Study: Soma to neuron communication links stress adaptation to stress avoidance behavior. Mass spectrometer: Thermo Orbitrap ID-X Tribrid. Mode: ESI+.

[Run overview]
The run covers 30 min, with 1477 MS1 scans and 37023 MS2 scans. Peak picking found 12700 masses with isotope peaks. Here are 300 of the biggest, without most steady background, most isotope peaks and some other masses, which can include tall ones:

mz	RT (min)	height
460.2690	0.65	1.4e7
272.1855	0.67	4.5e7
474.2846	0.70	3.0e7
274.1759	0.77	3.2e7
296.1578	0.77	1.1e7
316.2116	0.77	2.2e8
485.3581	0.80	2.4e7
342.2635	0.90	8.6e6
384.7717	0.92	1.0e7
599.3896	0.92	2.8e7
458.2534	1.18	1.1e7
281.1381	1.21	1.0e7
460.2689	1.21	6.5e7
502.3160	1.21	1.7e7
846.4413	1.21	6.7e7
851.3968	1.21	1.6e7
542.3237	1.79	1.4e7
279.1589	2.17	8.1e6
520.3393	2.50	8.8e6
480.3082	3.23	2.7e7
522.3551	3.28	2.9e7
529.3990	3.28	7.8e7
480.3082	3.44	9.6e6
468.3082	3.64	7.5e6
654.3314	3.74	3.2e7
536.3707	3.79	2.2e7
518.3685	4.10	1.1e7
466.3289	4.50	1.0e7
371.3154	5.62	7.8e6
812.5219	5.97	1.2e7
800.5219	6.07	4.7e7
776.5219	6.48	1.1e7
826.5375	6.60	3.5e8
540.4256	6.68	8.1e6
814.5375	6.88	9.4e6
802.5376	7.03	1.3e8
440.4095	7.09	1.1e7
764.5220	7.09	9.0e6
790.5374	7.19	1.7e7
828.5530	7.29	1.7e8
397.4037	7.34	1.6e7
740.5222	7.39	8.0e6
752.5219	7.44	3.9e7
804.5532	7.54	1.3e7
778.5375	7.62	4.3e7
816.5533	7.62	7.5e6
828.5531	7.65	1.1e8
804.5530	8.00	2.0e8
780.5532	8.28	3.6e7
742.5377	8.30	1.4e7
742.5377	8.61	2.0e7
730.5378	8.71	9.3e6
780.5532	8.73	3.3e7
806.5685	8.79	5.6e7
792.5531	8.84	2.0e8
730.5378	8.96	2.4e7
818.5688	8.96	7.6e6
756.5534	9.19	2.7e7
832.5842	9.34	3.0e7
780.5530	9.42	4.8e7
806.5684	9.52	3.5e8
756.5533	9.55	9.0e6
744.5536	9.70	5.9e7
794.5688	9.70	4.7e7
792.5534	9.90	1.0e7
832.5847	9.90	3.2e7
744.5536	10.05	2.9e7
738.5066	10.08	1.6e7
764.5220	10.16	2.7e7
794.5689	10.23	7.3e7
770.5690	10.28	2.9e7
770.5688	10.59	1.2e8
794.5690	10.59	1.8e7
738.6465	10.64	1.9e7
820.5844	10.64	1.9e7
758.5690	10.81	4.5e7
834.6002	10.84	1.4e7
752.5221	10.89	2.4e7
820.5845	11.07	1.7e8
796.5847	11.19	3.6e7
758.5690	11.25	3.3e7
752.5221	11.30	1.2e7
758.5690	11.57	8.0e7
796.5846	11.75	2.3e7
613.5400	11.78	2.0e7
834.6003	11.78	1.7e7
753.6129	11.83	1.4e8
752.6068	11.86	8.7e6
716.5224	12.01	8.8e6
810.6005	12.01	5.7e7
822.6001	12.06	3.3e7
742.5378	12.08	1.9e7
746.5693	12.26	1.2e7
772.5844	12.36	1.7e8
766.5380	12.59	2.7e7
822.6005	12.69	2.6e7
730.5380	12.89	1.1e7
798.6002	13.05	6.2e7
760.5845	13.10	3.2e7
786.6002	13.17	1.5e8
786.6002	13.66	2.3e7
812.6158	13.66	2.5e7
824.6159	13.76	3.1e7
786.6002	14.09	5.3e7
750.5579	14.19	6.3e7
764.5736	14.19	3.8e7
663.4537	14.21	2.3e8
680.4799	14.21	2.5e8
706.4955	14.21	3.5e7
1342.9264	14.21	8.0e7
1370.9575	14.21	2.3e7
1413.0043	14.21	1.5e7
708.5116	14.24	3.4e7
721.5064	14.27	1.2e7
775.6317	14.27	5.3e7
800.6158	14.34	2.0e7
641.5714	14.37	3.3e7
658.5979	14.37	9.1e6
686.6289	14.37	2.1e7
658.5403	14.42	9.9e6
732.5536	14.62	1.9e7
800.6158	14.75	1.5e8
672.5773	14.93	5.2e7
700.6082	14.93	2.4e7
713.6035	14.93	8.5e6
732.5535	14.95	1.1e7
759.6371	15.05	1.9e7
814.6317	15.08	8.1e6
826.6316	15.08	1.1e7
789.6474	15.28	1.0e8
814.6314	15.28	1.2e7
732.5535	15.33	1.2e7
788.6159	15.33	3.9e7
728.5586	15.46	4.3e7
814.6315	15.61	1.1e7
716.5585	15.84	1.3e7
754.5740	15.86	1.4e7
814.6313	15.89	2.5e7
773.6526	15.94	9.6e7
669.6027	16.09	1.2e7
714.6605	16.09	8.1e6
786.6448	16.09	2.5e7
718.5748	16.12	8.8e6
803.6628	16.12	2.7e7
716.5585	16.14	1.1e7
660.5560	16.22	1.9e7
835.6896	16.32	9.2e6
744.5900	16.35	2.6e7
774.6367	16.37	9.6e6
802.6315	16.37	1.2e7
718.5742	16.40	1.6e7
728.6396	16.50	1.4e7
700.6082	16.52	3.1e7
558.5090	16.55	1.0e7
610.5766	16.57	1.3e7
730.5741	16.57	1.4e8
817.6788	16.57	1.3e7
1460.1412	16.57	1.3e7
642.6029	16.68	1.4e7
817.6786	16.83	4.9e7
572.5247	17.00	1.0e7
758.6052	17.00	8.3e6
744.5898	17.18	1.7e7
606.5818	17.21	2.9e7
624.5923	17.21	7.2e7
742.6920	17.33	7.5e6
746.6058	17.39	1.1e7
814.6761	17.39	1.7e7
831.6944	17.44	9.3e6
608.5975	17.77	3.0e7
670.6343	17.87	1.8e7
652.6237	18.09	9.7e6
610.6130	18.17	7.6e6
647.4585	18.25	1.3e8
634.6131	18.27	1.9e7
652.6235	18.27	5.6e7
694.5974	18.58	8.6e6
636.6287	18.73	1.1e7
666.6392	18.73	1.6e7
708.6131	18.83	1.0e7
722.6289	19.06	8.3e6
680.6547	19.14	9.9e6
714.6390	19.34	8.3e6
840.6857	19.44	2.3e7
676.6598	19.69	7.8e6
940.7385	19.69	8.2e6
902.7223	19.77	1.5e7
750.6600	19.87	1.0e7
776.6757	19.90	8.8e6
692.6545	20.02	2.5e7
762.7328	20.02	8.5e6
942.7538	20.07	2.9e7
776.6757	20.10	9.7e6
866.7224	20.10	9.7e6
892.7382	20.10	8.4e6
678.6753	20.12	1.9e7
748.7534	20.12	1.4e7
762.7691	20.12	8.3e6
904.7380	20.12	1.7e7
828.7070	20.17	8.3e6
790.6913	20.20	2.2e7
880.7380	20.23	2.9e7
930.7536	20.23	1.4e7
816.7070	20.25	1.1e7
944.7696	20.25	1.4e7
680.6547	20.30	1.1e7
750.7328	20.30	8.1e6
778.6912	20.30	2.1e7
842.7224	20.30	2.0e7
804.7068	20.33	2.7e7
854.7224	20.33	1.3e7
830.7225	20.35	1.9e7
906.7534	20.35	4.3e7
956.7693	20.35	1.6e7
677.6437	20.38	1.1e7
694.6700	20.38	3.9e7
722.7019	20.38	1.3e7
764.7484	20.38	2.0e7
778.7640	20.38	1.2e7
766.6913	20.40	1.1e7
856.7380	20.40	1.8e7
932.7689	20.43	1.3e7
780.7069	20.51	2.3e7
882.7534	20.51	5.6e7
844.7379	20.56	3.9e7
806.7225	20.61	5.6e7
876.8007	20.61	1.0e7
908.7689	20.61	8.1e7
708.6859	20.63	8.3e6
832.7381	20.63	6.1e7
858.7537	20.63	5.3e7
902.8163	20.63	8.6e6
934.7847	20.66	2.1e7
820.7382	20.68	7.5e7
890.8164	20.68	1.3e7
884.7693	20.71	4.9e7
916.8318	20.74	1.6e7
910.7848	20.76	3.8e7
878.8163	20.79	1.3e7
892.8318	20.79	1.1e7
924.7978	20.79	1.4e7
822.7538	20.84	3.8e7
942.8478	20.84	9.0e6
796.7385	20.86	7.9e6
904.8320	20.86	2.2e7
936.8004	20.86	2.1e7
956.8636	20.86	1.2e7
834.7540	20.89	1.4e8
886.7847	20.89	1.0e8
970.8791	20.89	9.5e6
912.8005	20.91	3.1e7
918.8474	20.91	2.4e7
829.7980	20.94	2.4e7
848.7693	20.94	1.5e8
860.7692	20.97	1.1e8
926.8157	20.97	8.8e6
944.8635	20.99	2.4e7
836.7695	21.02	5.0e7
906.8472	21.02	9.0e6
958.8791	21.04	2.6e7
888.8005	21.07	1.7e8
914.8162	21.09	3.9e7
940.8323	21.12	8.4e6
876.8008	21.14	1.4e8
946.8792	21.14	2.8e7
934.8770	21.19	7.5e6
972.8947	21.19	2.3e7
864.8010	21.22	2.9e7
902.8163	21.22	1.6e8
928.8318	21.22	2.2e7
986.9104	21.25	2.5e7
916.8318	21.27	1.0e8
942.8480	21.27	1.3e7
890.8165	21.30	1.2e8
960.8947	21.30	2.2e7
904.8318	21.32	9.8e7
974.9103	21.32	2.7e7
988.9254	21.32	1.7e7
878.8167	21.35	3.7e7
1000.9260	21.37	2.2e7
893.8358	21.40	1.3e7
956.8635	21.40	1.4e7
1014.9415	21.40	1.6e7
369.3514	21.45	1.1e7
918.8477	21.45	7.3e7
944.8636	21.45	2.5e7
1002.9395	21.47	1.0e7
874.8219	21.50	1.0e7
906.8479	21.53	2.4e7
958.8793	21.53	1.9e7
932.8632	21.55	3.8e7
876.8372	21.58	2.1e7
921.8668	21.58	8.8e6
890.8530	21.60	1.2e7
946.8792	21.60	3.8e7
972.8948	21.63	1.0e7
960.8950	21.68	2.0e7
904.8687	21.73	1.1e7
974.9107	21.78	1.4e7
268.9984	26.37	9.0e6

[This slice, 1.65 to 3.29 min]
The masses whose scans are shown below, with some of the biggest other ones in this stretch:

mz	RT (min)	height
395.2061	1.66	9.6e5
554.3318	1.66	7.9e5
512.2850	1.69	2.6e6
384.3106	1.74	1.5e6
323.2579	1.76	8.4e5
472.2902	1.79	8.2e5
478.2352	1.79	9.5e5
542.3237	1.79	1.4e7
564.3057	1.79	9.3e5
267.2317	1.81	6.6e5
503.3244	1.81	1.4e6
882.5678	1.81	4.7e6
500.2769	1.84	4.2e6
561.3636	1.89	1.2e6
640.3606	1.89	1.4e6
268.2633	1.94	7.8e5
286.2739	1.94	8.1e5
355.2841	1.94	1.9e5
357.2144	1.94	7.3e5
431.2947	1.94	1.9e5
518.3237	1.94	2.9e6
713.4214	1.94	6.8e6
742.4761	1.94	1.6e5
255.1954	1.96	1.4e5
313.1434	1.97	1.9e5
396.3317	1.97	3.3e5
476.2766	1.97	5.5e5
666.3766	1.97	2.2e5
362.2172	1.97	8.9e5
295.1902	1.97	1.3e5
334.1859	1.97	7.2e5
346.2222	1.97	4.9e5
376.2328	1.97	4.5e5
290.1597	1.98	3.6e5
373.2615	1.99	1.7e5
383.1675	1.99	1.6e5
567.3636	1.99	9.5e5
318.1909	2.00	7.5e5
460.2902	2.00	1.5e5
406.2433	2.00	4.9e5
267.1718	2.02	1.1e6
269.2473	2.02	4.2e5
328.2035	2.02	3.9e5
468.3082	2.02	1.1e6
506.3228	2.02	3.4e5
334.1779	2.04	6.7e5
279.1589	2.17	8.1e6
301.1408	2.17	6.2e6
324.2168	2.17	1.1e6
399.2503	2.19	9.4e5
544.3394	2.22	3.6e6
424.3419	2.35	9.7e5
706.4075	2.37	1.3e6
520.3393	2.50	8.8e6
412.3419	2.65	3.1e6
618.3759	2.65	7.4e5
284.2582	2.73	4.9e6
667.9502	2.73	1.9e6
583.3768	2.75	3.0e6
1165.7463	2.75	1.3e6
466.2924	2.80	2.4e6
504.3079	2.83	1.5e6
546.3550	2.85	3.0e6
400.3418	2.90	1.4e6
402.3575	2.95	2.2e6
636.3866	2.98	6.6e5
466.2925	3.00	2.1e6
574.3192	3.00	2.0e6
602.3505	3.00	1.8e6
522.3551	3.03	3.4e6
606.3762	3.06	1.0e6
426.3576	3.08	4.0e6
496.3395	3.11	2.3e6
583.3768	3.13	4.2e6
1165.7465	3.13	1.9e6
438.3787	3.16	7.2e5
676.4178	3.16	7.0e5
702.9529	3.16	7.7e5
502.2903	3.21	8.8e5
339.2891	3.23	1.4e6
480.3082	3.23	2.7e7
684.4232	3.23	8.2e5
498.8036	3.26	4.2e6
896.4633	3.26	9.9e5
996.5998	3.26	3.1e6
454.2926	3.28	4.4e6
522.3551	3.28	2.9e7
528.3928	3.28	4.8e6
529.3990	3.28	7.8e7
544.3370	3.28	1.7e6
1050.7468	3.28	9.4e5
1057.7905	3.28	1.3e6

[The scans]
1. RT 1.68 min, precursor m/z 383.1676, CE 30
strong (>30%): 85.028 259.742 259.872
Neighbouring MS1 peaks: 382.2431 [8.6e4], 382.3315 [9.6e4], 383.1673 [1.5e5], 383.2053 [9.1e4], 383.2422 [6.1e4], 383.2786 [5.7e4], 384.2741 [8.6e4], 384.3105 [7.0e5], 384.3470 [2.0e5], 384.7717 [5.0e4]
Tentative composition C17H28NaO8+. This ion alone may not settle the call. The spectrum may be mixed.

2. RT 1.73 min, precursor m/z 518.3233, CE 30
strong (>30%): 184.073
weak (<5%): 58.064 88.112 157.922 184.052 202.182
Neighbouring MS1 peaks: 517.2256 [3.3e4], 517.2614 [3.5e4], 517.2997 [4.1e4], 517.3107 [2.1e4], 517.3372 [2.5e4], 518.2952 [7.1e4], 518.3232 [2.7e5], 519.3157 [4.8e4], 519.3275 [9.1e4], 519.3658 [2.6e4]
A weak lead: LPC 18:3, C26H48NO7P, [M+H]+.
Annotated peaks: 184.073 C5H15NO4P+

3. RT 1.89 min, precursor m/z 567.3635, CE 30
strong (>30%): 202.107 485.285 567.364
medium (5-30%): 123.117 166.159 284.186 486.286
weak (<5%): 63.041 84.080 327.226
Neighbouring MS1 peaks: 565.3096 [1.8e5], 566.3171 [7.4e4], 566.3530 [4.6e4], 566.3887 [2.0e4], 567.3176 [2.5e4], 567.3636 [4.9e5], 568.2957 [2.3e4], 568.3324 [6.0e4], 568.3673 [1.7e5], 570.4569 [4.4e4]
Ion C30H51N2O8+, likely [M+H]+ of C30H50N2O8; structure open.
Annotated peaks: 567.364 C30H51N2O8+ precursor; 485.285 C24H41N2O8+; 202.107 C9H16NO4+; 166.159 C11H20N+; 123.117 C9H15+; 84.080 C5H10N+

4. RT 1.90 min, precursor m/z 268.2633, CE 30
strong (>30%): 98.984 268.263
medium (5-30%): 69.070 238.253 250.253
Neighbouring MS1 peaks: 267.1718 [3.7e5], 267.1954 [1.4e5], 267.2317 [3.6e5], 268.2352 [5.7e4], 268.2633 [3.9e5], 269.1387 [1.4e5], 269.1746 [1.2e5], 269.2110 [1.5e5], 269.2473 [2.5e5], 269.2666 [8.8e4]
Tentative composition C17H34NO+.

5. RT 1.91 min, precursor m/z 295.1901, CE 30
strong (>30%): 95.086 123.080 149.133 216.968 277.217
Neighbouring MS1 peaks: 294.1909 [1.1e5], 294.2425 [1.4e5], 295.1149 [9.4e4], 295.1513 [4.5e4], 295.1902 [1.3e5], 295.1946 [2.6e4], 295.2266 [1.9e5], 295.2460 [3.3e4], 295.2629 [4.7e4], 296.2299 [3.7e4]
Tentative composition C17H27O4+. The spectrum may be mixed.
Annotated peaks: 149.133 C11H17+; 123.080 C8H11O+; 95.086 C7H11+

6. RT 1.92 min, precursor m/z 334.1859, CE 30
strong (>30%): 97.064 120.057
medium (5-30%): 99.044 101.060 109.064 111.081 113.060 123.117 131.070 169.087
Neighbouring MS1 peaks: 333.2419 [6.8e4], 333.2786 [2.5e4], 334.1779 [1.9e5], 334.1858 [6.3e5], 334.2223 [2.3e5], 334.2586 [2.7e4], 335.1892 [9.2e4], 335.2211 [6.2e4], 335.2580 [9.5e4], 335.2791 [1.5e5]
Ion C15H28NO7+, likely [M+NH4]+ of C15H24O7; structure open. A better scan would help confirm this.
Annotated peaks: 131.070 C6H11O3+; 123.117 C9H15+; 120.057 C8H8O+•; 113.060 C6H9O2+; 111.081 C7H11O+; 109.064 C7H9O+; 101.060 C5H9O2+; 99.044 C5H7O2+; 97.064 C6H9O+

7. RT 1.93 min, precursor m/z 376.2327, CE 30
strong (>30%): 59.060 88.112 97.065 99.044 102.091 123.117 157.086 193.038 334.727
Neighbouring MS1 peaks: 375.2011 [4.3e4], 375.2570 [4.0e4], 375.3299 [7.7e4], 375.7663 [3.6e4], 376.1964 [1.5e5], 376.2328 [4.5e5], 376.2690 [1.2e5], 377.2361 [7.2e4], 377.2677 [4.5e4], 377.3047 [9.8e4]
Tentative composition C18H34NO7+. A better scan would help confirm this.
Annotated peaks: 157.086 C8H13O3+; 123.117 C9H15+; 102.091 C5H12NO+; 99.044 C5H7O2+; 97.065 C6H9O+; 88.112 C5H14N+

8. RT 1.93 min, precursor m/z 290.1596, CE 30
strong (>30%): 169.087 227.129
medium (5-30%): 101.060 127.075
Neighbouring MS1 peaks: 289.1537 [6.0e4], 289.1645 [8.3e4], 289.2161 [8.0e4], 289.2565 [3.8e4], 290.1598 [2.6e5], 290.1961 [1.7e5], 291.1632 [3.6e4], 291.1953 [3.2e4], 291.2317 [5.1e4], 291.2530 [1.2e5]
The ion is C13H24NO6+. A better scan would help confirm this.
Annotated peaks: 169.087 C9H13O3+; 127.075 C7H11O2+; 101.060 C5H9O2+

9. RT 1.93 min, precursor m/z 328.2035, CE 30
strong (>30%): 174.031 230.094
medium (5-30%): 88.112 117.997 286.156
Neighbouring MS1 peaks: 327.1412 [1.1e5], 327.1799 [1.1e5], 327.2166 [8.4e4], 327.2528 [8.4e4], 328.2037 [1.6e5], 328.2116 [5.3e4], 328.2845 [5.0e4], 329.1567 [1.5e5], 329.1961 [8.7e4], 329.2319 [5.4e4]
By mass alone: 88.112 C5H14N+. Ranked ion formulas (unconfirmed): C17H31NO3P+ 0.13. The spectrum may be mixed.

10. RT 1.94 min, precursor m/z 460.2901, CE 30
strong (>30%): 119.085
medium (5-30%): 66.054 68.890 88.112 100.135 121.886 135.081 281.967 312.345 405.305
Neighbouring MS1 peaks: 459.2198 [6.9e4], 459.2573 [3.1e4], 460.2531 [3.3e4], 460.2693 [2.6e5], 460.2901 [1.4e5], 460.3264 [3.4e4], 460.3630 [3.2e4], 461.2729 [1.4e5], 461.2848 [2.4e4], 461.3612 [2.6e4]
By mass alone: 119.085 C9H11+, 88.112 C5H14N+. Ranked ion formulas (unconfirmed): C23H42NO8+ 0.11. The spectrum may be mixed.

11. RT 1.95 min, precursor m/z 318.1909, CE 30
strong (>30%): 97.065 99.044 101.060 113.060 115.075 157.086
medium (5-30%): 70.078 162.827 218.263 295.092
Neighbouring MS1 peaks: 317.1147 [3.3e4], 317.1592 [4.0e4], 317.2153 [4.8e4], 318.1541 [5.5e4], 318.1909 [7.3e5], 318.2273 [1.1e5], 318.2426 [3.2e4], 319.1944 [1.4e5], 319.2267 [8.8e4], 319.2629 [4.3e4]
Ion C15H28NO6+, likely [M+NH4]+ of C15H24O6; structure open.
Annotated peaks: 157.086 C8H13O3+; 115.075 C6H11O2+; 113.060 C6H9O2+; 101.060 C5H9O2+; 99.044 C5H7O2+; 97.065 C6H9O+

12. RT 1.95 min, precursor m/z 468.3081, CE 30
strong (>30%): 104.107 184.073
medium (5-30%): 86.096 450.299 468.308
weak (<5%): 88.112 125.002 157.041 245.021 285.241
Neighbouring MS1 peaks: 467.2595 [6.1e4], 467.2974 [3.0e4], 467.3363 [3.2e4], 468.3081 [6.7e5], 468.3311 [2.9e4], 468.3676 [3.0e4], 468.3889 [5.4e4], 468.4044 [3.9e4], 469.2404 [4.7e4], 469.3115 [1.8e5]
Lipid: LPC 14:0 (C22H46NO7P, [M+H]+).
Annotated peaks: 468.308 C22H47NO7P+ precursor; 184.073 C5H15NO4P+; 104.107 C5H14NO+; 86.096 C5H12N+

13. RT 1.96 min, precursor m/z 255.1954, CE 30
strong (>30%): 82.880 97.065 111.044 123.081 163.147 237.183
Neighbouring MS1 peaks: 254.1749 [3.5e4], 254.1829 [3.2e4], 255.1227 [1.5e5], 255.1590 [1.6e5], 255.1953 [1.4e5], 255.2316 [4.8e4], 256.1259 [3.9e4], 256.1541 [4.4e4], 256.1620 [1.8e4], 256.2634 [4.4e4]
The ion is C15H27O3+.
Candidates for C15H26O3 [M+H]+, with the chance of each: 3-decylidene-4-hydroxy-5-methyloxolan-2-one, CCCCCCCCCC=C1C(=O)OC(C)C1O 0.10; Xylariterpenoid I, CC1=CCC2(O)CC1C2(C)CCC(O)C(C)(C)O 0.09; 5-hexyl-2-hydroxy-2-pentyluran-3-one, CCCCCCC1=CC(=O)C(O)(CCCCC)O1 0.05; something else 0.76
Annotated peaks: 163.147 C12H19+; 123.081 C8H11O+; 111.044 C6H7O2+; 97.065 C6H9O+

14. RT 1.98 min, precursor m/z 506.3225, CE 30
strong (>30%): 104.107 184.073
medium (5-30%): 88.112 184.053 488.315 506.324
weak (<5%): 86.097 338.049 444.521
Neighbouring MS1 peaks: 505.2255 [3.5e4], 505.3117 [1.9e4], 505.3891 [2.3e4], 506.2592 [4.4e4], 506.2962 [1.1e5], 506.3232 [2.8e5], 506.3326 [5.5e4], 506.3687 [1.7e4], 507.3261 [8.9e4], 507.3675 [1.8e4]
Fragments are those of a lysophosphatidylcholine. Mass fits LPC 17:2, C25H48NO7P, as [M+H]+.
Annotated peaks: 506.324 C25H49NO7P+ precursor; 184.073 C5H15NO4P+; 104.107 C5H14NO+; 88.112 C5H14N+; 86.097 C5H12N+

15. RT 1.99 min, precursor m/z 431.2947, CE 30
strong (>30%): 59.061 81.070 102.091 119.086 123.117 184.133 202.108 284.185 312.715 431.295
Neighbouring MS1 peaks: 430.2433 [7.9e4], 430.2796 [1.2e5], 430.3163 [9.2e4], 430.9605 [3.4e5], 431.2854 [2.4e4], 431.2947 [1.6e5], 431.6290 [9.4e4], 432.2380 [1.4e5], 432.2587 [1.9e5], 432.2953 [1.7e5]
By mass alone: 123.117 C9H15+, 119.086 C9H11+, 102.091 C5H12NO+, 81.070 C6H9+, 59.061 C2H7N2+. The spectrum may be mixed.

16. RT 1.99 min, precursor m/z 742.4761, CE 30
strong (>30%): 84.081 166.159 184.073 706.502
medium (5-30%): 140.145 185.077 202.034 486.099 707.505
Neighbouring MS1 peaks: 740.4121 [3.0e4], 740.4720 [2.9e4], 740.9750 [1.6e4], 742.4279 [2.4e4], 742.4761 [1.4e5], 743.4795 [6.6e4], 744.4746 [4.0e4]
By mass alone: 166.159 C11H20N+, 84.081 C5H10N+. Often a marker: 84.081 (lysine or pipecolate immonium); isomers are possible.

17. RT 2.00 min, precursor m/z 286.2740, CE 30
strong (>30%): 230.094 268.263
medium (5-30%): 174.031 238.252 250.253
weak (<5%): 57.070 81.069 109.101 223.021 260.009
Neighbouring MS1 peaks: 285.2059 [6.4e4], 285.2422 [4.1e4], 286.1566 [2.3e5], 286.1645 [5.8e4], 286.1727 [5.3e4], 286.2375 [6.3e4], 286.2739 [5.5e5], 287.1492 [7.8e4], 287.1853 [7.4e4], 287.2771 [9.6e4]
Ion C17H36NO2+, likely [M+H]+ of C17H35NO2; structure open.
Annotated peaks: 268.263 C17H34NO+; 250.253 C17H32N+; 238.252 C16H32N+; 109.101 C8H13+; 81.069 C6H9+; 57.070 C4H9+

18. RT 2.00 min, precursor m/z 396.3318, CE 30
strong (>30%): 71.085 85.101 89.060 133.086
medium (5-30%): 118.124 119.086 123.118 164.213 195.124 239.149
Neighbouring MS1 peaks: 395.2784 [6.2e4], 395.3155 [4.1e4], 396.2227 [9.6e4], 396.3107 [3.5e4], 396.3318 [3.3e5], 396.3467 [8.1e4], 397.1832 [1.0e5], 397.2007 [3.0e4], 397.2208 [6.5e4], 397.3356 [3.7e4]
Ion C20H46NO6+, likely [M+NH4]+ of C20H42O6; structure open. Class: Organooxygen compounds.
Candidates for C20H42O6 [M+NH4]+, with the chance of each: 2-[2-[2-[2-(2-decoxyethoxy)ethoxy]ethoxy]ethoxy]ethanol, CCCCCCCCCCOCCOCCOCCOCCOCCO 0.14; CCCCCCCCC(C)OCCOCCOCCOCCOCCO 0.13; CCCCCCC(C)CCOCCOCCOCCOCCOCCO 0.04; CCCCCCCC(CC)OCCOCCOCCOCCOCCO 0.03; something else 0.66
Annotated peaks: 239.149 C10H23O6+; 133.086 C6H13O3+; 123.118 C9H15+; 119.086 C9H11+; 89.060 C4H9O2+; 85.101 C6H13+; 71.085 C5H11+

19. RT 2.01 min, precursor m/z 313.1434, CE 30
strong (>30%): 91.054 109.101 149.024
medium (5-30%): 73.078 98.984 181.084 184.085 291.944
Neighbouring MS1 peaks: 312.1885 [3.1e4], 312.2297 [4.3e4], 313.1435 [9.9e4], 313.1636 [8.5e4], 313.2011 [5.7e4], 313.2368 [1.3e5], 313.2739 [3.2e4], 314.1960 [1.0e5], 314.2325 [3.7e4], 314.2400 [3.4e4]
[M+H]+ of C19H20O4; a weak lead is Benzyl butyl phthalate, CCCCOC(=O)c1ccccc1C(=O)OCc1ccccc1 or something close to it. Class: Benzene and substituted derivatives. The spectrum may be mixed.
Annotated peaks: 149.024 C8H5O3+; 109.101 C8H13+; 91.054 C7H7+

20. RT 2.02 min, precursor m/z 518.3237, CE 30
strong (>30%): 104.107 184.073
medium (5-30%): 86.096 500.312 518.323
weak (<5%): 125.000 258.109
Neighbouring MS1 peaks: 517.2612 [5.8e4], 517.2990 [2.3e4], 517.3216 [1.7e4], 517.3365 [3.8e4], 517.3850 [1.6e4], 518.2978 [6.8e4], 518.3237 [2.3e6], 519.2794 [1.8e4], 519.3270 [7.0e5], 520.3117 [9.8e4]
LPC 18:3, C26H48NO7P, [M+H]+; lysophosphatidylcholine by its class-specific fragments.
Annotated peaks: 518.323 C26H49NO7P+ precursor; 500.312 C26H47NO6P+; 184.073 C5H15NO4P+; 104.107 C5H14NO+; 86.096 C5H12N+

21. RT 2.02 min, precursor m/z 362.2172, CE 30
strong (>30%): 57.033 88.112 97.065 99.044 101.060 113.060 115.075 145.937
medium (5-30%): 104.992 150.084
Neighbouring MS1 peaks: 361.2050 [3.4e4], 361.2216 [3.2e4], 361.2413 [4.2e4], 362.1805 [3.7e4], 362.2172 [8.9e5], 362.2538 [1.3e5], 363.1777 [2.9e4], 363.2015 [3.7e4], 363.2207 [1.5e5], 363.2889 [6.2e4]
The ion is C17H32NO7+.
Annotated peaks: 115.075 C6H11O2+; 113.060 C6H9O2+; 101.060 C5H9O2+; 99.044 C5H7O2+; 97.065 C6H9O+; 57.033 C3H5O+

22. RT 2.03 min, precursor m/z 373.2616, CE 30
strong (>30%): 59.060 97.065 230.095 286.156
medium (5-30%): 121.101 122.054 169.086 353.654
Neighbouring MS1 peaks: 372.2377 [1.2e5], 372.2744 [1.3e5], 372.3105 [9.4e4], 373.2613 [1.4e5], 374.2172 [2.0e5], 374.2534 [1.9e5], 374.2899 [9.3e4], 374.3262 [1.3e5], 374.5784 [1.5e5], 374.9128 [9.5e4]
By mass alone: 169.086 C9H13O3+, 121.101 C9H13+, 97.065 C6H9O+, 59.060 C2H7N2+. The spectrum may be mixed.

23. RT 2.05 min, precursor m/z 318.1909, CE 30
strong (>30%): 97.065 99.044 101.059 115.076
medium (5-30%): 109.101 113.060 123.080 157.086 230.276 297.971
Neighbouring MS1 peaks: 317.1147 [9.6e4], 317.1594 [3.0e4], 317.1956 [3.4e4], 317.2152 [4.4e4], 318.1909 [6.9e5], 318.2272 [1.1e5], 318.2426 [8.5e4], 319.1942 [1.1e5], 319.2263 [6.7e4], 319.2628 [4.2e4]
Tentative composition C15H28NO6+.
Annotated peaks: 157.086 C8H13O3+; 123.080 C8H11O+; 115.076 C6H11O2+; 113.060 C6H9O2+; 109.101 C8H13+; 101.059 C5H9O2+; 99.044 C5H7O2+; 97.065 C6H9O+

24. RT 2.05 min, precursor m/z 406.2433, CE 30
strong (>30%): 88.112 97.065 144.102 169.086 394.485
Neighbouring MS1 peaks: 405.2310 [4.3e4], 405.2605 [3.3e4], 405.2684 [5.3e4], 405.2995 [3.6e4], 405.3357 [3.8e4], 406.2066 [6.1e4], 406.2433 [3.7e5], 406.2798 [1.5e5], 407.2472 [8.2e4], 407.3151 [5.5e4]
The ion is C19H36NO8+.
Annotated peaks: 169.086 C9H13O3+; 144.102 C7H14NO2+; 97.065 C6H9O+; 88.112 C5H14N+

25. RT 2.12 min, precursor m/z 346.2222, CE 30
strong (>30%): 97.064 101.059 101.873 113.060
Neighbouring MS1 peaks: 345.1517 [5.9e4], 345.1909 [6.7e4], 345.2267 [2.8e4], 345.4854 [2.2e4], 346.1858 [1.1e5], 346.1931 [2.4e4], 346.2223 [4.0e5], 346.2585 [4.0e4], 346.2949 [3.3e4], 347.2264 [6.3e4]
The ion is C17H32NO6+.
Annotated peaks: 113.060 C6H9O2+; 101.059 C5H9O2+; 97.064 C6H9O+

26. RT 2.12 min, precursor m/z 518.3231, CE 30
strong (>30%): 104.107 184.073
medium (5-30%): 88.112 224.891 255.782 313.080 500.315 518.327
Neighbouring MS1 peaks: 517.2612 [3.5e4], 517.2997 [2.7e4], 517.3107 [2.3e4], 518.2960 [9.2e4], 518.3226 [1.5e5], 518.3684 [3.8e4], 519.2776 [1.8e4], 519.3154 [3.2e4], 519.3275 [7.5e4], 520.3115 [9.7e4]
Fragments are those of a lysophosphatidylcholine. Mass fits LPC 18:3, C26H48NO7P, as [M+H]+.
Annotated peaks: 518.327 C26H49NO7P+ precursor; 184.073 C5H15NO4P+; 104.107 C5H14NO+; 88.112 C5H14N+

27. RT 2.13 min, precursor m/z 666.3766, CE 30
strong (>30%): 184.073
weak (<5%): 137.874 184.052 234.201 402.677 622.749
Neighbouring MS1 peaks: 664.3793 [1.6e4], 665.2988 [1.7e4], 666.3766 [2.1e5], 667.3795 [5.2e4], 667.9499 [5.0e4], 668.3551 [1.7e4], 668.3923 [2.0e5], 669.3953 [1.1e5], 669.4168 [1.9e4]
Ranked ion formulas (unconfirmed): C35H57NO9P+ 0.35.

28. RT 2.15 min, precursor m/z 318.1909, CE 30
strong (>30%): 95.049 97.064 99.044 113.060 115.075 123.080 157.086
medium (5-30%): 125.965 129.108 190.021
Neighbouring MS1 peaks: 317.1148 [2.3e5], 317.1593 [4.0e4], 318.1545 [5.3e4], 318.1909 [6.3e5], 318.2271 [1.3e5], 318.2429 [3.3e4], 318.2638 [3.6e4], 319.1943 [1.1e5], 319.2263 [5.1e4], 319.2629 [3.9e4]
Tentative composition C15H28NO6+.
Annotated peaks: 157.086 C8H13O3+; 123.080 C8H11O+; 115.075 C6H11O2+; 113.060 C6H9O2+; 99.044 C5H7O2+; 97.064 C6H9O+; 95.049 C6H7O+

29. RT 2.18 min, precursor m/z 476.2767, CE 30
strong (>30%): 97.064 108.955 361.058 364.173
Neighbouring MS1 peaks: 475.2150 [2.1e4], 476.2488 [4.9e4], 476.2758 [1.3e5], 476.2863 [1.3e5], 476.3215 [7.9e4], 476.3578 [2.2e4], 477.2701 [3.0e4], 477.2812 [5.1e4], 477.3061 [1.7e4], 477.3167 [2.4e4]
The ion is C23H43NO7P+. A better scan would help confirm this. Some main peaks are unassigned, so the spectrum may be mixed. The spectrum may be mixed.

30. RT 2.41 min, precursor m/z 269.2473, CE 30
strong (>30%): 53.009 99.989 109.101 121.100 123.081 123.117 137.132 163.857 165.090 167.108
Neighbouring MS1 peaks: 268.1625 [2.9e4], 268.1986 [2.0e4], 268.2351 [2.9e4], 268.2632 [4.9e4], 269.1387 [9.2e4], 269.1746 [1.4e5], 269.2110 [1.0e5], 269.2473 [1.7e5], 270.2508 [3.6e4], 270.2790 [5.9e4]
The ion is C17H33O2+.
Annotated peaks: 137.132 C10H17+; 123.117 C9H15+; 123.081 C8H11O+; 121.100 C9H13+; 109.101 C8H13+

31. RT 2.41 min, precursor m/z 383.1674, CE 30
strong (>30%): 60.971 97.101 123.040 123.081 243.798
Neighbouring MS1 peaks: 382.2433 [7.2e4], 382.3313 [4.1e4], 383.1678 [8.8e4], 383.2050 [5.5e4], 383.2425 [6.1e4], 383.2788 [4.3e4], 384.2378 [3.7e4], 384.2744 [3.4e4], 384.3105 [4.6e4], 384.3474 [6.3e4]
Ion C17H28NaO8+, likely [M+Na]+ of C17H28O8; structure open. This ion alone may not settle the call. The spectrum may be mixed.
Annotated peaks: 123.081 C8H11O+; 123.040 C5H8NaO2+; 97.101 C7H13+

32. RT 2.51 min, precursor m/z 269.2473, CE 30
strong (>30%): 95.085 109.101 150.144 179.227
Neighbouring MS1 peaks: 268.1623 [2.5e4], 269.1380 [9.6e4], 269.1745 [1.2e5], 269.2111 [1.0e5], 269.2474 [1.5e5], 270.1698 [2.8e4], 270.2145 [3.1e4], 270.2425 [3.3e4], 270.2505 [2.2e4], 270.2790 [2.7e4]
The ion is C17H33O2+.
Candidates for C17H32O2 [M+H]+, with the chance of each: 2,4-Heptadecanedione, CCCCCCCCCCCCCC(=O)CC(C)=O 0.18; CCOC(OCC)C1CC2CC(C(C)C)C1CC2C 0.07; CC1CC(C(C)(C)C2CCC(O)C(C)C2)CCC1O 0.04; something else 0.71
Annotated peaks: 109.101 C8H13+; 95.085 C7H11+

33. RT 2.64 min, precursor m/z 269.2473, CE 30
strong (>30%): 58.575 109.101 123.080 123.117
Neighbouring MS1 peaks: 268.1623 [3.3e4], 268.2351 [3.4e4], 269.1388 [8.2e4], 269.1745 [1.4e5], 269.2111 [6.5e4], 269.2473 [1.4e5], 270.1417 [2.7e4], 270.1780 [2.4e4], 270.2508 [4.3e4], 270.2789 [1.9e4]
The ion is C17H33O2+. The spectrum may be mixed.
Candidates for C17H32O2 [M+H]+, with the chance of each: 4-[3-(4-hydroxycyclohexyl)pentan-3-yl]cyclohexan-1-ol, CCC(CC)(C1CCC(O)CC1)C1CCC(O)CC1 0.09; 2,4-Heptadecanedione, CCCCCCCCCCCCCC(=O)CC(C)=O 0.06; CC1(O)CCC(C(C)(C)C2CCC(C)(O)CC2)CC1 0.03; something else 0.82
Annotated peaks: 123.117 C9H15+; 123.080 C8H11O+; 109.101 C8H13+

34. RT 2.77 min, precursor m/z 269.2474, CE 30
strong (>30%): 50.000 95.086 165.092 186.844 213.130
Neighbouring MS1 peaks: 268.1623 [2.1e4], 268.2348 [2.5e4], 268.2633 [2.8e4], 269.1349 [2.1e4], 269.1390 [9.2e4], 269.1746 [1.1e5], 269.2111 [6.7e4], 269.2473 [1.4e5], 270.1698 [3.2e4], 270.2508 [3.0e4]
Tentative composition C17H33O2+. A better scan would help confirm this. Some main peaks are unassigned, so the spectrum may be mixed. The spectrum may be mixed.

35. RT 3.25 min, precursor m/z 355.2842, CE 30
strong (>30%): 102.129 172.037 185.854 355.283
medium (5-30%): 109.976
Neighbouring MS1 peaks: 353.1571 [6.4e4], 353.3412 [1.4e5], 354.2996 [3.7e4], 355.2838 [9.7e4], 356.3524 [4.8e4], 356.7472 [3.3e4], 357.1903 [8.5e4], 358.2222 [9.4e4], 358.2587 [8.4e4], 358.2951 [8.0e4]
Tentative composition C21H39O4+. This ion alone may not settle the call.

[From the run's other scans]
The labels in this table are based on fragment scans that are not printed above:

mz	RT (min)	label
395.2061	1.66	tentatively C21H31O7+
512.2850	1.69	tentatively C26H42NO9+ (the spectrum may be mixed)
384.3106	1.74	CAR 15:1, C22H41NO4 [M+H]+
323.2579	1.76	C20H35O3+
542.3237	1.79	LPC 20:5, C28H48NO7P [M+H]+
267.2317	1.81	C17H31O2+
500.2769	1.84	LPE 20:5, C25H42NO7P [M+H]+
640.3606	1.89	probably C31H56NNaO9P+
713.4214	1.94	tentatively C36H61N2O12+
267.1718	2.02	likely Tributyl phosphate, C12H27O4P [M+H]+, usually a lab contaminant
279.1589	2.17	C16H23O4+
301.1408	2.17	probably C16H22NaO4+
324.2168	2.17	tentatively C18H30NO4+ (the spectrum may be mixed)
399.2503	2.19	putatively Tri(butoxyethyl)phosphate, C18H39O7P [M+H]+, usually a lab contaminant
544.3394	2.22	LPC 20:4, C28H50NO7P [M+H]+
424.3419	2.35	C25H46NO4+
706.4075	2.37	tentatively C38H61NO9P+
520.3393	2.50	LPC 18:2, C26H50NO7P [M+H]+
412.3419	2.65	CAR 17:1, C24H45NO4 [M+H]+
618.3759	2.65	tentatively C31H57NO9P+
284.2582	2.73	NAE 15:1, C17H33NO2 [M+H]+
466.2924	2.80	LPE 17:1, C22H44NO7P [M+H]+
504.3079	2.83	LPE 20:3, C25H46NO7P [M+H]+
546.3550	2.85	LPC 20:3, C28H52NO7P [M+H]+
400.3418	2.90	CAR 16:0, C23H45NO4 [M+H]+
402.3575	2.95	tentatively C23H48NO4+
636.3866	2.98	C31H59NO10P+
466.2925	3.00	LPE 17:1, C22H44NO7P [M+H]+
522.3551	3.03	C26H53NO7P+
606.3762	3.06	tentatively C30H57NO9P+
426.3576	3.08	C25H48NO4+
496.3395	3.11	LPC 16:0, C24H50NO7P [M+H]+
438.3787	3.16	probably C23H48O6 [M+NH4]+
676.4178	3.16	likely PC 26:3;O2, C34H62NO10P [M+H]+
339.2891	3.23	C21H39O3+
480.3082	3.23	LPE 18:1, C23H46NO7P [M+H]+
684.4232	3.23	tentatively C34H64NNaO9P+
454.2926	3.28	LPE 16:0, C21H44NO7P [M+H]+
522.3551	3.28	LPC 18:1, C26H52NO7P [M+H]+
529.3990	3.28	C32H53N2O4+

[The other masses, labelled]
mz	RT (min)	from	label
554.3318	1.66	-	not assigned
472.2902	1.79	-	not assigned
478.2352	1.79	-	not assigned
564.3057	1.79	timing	probably [M+Na]+ of the molecule that gives 542.3237 (LPC 20:5)
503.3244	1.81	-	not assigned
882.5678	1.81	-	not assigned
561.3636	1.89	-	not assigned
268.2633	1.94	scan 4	tentatively C17H34NO+
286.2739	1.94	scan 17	probably C17H35NO2 [M+H]+
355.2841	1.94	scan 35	tentatively C21H39O4+
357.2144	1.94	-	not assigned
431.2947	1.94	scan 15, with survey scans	probably an isotope peak of 430.9604
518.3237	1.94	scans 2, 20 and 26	LPC 18:3, C26H48NO7P [M+H]+
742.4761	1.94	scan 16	not assigned
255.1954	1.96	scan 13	C15H27O3+
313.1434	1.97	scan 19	tentatively Benzyl butyl phthalate or an isomer, C19H20O4 [M+H]+ (the spectrum may be mixed), usually a lab contaminant
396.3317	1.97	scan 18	probably C20H42O6 [M+NH4]+
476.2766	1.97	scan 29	probably C23H43NO7P+ (the spectrum may be mixed)
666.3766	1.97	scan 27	not assigned
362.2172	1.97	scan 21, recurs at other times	C17H32NO7+ (perhaps background, or a peak's tail)
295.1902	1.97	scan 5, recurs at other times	tentatively C17H27O4+ (the spectrum may be mixed) (perhaps background, or a peak's tail)
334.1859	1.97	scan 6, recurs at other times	probably C15H24O7 [M+NH4]+ (perhaps background, or a peak's tail)
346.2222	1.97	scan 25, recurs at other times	C17H32NO6+ (perhaps background, or a peak's tail)
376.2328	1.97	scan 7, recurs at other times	tentatively C18H34NO7+ (perhaps background, or a peak's tail)
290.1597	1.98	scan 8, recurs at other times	probably C13H24NO6+ (perhaps background, or a peak's tail)
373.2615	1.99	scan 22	not assigned
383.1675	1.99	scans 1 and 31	probably C17H28O8 [M+Na]+ (the spectrum may be mixed)
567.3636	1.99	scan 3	probably C30H50N2O8 [M+H]+
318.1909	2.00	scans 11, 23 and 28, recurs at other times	probably C15H24O6 [M+NH4]+ (perhaps background, or a peak's tail)
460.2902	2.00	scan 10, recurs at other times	not assigned (perhaps background, or a peak's tail)
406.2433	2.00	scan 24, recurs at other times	C19H36NO8+ (perhaps background, or a peak's tail)
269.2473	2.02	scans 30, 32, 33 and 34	C17H33O2+
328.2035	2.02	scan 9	not assigned
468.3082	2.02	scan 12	LPC 14:0, C22H46NO7P [M+H]+
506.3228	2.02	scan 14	LPC 17:2, C25H48NO7P [M+H]+
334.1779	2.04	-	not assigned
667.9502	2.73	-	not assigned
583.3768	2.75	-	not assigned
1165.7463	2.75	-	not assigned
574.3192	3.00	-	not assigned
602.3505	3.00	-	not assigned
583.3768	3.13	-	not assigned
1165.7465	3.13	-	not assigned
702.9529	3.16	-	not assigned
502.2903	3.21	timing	probably [M+Na]+ of the molecule that gives 480.3082 (LPE 18:1)
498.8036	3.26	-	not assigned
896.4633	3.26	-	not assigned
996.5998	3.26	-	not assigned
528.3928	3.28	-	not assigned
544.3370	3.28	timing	probably [M+Na]+ of the molecule that gives 522.3551 (LPC 18:1)
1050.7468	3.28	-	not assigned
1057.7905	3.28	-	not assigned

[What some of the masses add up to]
- At 1.79 min, 2 masses probably come from one molecule, LPC 20:5 (C28H48NO7P): 542.3237 [M+H]+ and 564.3057 [M+Na]+.
- At 3.23 min, 2 masses probably come from one molecule, LPE 18:1 (C23H46NO7P): 480.3082 [M+H]+ and 502.2903 [M+Na]+.
- At 3.28 min, 2 masses probably come from one molecule, LPC 18:1 (C26H52NO7P): 522.3551 [M+H]+ and 544.3370 [M+Na]+.